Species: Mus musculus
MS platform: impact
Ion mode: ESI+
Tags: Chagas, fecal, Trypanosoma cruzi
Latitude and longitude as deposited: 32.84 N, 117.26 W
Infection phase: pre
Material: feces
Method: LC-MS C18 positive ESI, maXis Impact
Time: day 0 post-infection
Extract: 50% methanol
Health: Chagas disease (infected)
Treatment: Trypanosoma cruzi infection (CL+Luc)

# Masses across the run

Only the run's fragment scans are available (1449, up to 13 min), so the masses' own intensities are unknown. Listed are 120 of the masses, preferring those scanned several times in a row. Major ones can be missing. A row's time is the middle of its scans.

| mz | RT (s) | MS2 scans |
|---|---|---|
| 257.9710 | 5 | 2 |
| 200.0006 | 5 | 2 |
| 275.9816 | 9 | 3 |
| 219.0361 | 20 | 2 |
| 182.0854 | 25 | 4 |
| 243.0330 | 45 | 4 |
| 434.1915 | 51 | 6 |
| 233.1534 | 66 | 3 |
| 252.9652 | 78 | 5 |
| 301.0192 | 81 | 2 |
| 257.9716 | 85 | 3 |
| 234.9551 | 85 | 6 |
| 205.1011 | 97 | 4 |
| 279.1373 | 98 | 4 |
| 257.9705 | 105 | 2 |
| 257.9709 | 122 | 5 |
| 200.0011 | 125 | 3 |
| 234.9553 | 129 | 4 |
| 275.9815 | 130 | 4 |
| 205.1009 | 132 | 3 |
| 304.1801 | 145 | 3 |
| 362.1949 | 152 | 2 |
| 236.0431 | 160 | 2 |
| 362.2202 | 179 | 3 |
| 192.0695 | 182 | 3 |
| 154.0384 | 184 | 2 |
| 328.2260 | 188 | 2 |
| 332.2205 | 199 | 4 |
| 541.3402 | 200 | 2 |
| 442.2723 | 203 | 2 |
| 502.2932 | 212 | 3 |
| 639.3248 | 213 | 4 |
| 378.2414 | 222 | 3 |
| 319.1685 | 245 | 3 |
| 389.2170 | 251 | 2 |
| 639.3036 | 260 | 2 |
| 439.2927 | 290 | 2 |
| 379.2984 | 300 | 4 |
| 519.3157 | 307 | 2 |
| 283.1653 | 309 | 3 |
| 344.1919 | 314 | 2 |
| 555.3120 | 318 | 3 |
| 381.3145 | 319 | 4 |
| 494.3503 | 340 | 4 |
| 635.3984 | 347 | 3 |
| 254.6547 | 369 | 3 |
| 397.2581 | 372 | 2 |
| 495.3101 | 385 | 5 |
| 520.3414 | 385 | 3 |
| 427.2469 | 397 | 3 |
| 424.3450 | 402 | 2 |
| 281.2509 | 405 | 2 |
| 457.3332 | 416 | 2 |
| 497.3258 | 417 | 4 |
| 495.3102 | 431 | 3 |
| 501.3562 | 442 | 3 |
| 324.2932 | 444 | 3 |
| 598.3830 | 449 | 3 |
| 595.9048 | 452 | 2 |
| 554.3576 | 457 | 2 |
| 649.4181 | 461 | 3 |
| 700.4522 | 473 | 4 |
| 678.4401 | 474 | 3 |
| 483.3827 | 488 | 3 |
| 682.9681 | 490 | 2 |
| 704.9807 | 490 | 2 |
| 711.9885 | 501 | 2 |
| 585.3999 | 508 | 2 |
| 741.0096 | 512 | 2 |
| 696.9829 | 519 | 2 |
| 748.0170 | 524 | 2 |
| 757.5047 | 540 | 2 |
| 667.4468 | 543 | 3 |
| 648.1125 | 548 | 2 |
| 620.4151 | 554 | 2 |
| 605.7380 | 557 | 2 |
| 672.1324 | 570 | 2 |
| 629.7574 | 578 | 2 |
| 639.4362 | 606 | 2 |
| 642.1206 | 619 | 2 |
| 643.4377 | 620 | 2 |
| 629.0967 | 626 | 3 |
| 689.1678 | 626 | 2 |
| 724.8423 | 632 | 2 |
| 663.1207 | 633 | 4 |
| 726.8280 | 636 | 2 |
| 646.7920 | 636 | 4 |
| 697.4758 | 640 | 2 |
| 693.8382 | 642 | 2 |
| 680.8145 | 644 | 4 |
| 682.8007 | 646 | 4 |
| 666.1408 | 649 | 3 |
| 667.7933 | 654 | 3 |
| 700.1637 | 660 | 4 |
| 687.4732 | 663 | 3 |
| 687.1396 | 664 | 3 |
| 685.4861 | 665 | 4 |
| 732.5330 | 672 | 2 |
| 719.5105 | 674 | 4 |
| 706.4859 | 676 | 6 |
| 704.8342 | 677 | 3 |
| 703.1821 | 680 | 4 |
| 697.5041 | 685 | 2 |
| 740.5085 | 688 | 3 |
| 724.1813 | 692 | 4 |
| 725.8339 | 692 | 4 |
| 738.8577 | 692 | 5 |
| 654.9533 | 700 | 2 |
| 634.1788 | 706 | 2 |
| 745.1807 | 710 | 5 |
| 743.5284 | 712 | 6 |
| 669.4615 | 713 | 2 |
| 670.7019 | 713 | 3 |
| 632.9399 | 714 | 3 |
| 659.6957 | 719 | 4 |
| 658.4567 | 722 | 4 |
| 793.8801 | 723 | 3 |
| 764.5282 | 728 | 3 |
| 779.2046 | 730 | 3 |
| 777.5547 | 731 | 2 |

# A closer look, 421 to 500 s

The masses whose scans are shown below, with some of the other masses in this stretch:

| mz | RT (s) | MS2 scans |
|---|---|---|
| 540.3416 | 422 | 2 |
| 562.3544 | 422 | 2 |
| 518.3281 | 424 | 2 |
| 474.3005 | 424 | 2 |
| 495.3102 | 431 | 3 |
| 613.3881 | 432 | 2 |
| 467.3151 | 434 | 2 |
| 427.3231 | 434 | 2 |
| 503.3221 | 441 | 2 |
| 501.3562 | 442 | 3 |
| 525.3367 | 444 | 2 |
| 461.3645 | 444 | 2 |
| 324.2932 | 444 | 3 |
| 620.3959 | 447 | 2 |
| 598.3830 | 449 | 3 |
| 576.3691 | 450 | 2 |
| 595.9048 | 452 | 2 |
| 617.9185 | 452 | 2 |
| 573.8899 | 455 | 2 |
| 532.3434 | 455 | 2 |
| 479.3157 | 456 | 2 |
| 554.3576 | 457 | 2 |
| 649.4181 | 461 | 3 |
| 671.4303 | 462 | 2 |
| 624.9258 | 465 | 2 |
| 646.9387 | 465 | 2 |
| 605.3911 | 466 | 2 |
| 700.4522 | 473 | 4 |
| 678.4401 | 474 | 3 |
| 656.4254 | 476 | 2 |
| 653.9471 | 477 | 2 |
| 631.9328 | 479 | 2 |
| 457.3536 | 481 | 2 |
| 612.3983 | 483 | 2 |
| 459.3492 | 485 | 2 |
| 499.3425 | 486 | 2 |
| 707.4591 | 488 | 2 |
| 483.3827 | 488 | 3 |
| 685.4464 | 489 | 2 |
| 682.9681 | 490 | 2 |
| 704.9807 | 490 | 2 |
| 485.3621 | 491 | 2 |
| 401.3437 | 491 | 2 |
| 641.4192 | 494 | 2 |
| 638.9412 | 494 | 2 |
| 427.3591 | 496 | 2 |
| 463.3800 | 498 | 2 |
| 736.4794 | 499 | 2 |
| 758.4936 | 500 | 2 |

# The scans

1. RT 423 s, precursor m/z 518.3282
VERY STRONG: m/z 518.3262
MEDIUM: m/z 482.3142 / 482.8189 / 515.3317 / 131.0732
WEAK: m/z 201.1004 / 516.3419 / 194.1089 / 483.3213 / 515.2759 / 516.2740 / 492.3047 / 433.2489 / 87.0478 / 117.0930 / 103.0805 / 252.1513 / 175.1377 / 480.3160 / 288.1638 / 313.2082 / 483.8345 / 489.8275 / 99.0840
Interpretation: Tentative composition C26H49NO7P+. A better scan would help confirm this.

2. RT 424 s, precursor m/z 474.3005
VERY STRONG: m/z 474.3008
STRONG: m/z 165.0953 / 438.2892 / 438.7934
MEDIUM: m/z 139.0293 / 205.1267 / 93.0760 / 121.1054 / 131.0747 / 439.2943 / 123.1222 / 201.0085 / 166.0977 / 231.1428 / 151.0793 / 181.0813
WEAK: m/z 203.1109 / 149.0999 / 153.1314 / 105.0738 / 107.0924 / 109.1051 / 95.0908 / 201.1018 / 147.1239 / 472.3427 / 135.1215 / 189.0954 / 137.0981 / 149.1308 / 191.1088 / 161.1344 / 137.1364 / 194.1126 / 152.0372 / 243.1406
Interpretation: Formula: undetermined. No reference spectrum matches.

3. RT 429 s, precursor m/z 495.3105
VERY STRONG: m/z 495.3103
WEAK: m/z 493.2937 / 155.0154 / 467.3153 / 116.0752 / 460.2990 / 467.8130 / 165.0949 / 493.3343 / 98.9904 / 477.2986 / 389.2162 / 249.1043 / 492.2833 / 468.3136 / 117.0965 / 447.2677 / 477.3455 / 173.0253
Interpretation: Tentative composition C26H43N2O7+. A better scan would help confirm this.

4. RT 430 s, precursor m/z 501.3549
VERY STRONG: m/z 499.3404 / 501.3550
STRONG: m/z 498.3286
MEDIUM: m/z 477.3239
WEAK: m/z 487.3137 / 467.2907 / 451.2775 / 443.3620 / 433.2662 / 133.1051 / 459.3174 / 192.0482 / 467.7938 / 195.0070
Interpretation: Ranked ion formulas (unconfirmed): C26H49N2O7+ 0.11. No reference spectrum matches.

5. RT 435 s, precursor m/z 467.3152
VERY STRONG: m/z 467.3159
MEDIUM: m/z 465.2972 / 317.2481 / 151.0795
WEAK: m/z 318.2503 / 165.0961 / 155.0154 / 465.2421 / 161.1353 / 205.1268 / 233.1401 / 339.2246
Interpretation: Tentative composition C28H44NaO4+. A better scan would help confirm this.

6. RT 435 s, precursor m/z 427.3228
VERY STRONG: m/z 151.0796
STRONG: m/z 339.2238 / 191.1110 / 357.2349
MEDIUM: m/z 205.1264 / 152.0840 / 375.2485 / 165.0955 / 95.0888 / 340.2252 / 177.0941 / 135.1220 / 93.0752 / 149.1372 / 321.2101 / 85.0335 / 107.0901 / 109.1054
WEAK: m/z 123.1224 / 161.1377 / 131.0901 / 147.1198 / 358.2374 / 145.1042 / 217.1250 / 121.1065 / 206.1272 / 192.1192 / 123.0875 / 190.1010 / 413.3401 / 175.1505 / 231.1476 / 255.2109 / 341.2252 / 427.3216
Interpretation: C28H43O3+; most likely C28H42O3 as [M+H]+. No structure assigned. Much of the strong signal is not assigned to this ion.

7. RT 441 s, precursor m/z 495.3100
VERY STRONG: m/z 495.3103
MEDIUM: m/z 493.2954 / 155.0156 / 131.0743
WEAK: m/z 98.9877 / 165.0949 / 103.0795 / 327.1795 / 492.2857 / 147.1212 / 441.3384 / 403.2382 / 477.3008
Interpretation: Tentative composition C24H48O8P+. A better scan would help confirm this.

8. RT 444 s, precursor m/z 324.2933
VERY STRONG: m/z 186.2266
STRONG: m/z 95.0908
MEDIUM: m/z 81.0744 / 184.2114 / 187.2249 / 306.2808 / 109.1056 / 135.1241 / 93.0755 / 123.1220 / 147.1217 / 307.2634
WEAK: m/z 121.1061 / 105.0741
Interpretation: Ion formula C20H38NO2+; adduct and structure open. Much of the strong signal is not assigned to this ion.

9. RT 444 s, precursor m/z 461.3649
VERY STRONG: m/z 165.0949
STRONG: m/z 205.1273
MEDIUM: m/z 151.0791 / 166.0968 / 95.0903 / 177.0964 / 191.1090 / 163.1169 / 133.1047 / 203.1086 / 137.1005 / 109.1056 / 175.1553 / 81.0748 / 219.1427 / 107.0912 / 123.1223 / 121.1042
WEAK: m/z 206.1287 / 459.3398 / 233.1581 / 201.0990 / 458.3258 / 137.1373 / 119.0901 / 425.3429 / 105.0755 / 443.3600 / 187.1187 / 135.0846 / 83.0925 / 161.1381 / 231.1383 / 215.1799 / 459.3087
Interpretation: Tentative composition C29H49O4+. A better scan would help confirm this. Much of the strong signal is not assigned to this ion.

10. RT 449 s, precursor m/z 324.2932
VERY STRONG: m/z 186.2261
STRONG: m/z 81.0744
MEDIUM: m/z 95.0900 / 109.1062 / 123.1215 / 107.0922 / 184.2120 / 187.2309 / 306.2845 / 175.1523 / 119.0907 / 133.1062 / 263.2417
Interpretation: Ion formula C20H38NO2+; adduct and structure open. Much of the strong signal is not assigned to this ion.

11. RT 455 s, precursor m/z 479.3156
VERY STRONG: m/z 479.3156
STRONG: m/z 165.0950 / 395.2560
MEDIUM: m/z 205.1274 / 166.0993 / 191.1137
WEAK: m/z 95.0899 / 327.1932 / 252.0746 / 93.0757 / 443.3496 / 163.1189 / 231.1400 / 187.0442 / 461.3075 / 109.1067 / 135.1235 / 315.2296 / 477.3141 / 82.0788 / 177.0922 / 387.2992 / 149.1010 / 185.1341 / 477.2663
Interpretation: Tentative composition C29H44NaO4+. A better scan would help confirm this.

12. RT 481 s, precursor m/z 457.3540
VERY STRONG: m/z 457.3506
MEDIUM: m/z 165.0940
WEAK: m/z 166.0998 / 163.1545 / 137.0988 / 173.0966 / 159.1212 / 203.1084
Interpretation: Tentative composition C26H49O6+. A better scan would help confirm this.

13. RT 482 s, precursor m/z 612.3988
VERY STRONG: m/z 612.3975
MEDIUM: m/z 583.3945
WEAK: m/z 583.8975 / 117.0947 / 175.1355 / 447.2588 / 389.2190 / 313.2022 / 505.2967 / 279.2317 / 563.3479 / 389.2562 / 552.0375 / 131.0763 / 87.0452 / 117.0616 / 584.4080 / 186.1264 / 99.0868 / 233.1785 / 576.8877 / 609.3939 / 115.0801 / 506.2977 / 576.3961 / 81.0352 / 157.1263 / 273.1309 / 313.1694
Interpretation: Precursor loses CO to 584.4080. Formula: undetermined. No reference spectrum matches.

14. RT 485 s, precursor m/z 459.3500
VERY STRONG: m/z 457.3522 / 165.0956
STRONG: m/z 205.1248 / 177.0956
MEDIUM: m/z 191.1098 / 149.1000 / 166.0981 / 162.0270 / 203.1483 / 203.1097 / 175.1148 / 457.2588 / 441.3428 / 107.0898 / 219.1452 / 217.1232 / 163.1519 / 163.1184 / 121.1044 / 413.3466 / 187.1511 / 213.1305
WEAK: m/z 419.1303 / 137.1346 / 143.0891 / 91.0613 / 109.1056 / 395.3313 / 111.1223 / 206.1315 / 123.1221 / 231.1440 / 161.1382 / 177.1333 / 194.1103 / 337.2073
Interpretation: Ion formula C29H47O4+; adduct and structure open. A better scan would help confirm this. Much of the strong signal is not assigned to this ion.

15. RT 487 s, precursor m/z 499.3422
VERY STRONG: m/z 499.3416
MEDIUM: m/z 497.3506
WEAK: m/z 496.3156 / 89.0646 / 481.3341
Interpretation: Tentative composition C29H48NaO5+. A better scan would help confirm this.

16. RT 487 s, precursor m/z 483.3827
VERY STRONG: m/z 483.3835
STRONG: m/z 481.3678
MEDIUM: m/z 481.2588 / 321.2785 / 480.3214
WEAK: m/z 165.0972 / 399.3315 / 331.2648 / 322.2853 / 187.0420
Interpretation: Tentative composition C30H52NaO3+. A better scan would help confirm this.

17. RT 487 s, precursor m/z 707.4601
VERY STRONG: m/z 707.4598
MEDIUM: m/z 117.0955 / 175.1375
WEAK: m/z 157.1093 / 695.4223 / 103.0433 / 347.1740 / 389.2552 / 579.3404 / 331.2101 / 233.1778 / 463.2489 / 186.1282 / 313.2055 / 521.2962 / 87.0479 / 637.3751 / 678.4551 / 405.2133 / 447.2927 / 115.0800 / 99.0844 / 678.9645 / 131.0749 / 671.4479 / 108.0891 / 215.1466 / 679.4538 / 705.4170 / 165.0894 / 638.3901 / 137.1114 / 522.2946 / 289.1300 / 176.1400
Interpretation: Tentative composition C34H68NaO13+. A better scan would help confirm this.

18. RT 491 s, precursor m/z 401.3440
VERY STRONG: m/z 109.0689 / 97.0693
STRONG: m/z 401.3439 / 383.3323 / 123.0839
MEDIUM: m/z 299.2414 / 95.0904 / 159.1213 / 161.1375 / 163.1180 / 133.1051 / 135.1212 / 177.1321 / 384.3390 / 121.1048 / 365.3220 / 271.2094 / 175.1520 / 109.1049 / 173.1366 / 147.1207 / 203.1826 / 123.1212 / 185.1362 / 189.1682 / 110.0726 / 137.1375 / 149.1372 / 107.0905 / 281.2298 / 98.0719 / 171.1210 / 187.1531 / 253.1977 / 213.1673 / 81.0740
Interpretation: C27H45O2+; most likely C27H44O2 as [M+H]+. No structure assigned. Much of the strong signal is not assigned to this ion.

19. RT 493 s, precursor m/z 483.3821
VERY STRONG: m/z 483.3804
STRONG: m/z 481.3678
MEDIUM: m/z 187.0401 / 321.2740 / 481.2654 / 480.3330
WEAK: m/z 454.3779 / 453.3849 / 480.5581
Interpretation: Tentative composition C30H52NaO3+. A better scan would help confirm this.

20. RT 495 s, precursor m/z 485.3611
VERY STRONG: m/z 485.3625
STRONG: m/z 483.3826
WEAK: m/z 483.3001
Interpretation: Ion formula C29H50NaO4+; adduct and structure open. Another ion of the same compound would help confirm this.

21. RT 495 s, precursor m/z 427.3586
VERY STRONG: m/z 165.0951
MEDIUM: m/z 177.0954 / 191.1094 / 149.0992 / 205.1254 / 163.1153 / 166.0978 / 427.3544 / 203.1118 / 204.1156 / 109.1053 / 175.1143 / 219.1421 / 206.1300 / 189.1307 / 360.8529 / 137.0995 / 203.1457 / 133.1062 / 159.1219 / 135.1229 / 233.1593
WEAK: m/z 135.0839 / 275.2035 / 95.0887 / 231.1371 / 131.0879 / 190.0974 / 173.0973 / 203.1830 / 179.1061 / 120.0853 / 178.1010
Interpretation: Tentative composition C29H47O2+. A better scan would help confirm this. Much of the strong signal is not assigned to this ion.

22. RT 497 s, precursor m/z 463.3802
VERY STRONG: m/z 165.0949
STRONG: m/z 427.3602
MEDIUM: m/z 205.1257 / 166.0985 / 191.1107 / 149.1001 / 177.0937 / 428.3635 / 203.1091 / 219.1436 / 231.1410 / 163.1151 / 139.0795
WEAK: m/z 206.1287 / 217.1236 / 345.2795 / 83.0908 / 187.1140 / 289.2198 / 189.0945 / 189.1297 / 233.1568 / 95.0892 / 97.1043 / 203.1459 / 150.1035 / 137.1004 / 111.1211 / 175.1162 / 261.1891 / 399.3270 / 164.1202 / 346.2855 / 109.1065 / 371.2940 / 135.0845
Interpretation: Tentative composition C29H51O4+. Another ion of the same compound would help confirm this. Much of the strong signal is not assigned to this ion.

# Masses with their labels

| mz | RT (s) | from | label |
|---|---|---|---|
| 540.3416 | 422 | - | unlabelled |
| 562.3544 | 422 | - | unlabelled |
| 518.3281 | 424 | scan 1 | tentatively C26H49NO7P+ |
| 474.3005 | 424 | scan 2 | unlabelled |
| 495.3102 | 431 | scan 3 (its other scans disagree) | tentatively C26H43N2O7+ |
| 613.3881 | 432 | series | likely a PEG-type polymer or detergent, in a series with steps of C2H4O |
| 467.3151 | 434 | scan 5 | tentatively C28H44NaO4+ |
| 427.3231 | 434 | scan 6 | probably C28H42O3 [M+H]+ (the spectrum may be mixed) |
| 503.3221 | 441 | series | likely a PEG-type polymer or detergent, in a series with steps of C2H4O |
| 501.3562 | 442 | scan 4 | unlabelled |
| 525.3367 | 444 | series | likely a PEG-type polymer or detergent, in a series with steps of C2H4O |
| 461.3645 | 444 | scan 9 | tentatively C29H49O4+ (the spectrum may be mixed) |
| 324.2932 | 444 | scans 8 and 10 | probably C20H38NO2+ (the spectrum may be mixed) |
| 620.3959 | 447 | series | likely a PEG-type polymer or detergent, in a series with steps of C2H4O |
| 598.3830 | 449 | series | likely a PEG-type polymer or detergent, in a series with steps of C2H4O |
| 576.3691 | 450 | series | likely a PEG-type polymer or detergent, in a series with steps of C2H4O |
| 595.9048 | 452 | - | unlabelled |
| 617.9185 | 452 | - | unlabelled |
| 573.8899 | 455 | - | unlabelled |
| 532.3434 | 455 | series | likely a PEG-type polymer or detergent, in a series with steps of C2H4O |
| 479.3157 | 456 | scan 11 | tentatively C29H44NaO4+ |
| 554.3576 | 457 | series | likely a PEG-type polymer or detergent, in a series with steps of C2H4O |
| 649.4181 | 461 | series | likely a PEG-type polymer or detergent, in a series with steps of C2H4O |
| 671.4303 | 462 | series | likely a PEG-type polymer or detergent, in a series with steps of C2H4O |
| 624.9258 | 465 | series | likely a PEG-type polymer or detergent, in a series with steps of C2H4O |
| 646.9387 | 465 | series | likely a PEG-type polymer or detergent, in a series with steps of C2H4O |
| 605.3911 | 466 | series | likely a PEG-type polymer or detergent, in a series with steps of C2H4O |
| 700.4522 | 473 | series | likely a PEG-type polymer or detergent, in a series with steps of C2H4O |
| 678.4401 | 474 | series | likely a PEG-type polymer or detergent, in a series with steps of C2H4O |
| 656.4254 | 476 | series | likely a PEG-type polymer or detergent, in a series with steps of C2H4O |
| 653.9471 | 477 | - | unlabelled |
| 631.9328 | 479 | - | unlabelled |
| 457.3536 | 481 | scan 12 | tentatively C26H49O6+ |
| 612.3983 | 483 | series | likely a PEG-type polymer or detergent, in a series with steps of C2H4O |
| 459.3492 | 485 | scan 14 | probably C29H47O4+ (the spectrum may be mixed) |
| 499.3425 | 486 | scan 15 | tentatively C29H48NaO5+ |
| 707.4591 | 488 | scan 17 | tentatively C34H68NaO13+, in a PEG-type series, so probably a contaminant |
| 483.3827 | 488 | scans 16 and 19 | tentatively C30H52NaO3+ |
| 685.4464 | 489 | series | likely a PEG-type polymer or detergent, in a series with steps of C2H4O |
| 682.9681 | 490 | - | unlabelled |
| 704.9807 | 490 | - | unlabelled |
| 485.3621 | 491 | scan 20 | probably C29H50NaO4+ |
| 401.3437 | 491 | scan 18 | probably C27H44O2 [M+H]+ (the spectrum may be mixed) |
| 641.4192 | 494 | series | likely a PEG-type polymer or detergent, in a series with steps of C2H4O |
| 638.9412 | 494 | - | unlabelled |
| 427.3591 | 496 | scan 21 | tentatively C29H47O2+ (the spectrum may be mixed) |
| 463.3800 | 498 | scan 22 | tentatively C29H51O4+ (the spectrum may be mixed) |
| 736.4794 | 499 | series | likely a PEG-type polymer or detergent, in a series with steps of C2H4O |
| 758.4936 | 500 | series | likely a PEG-type polymer or detergent, in a series with steps of C2H4O |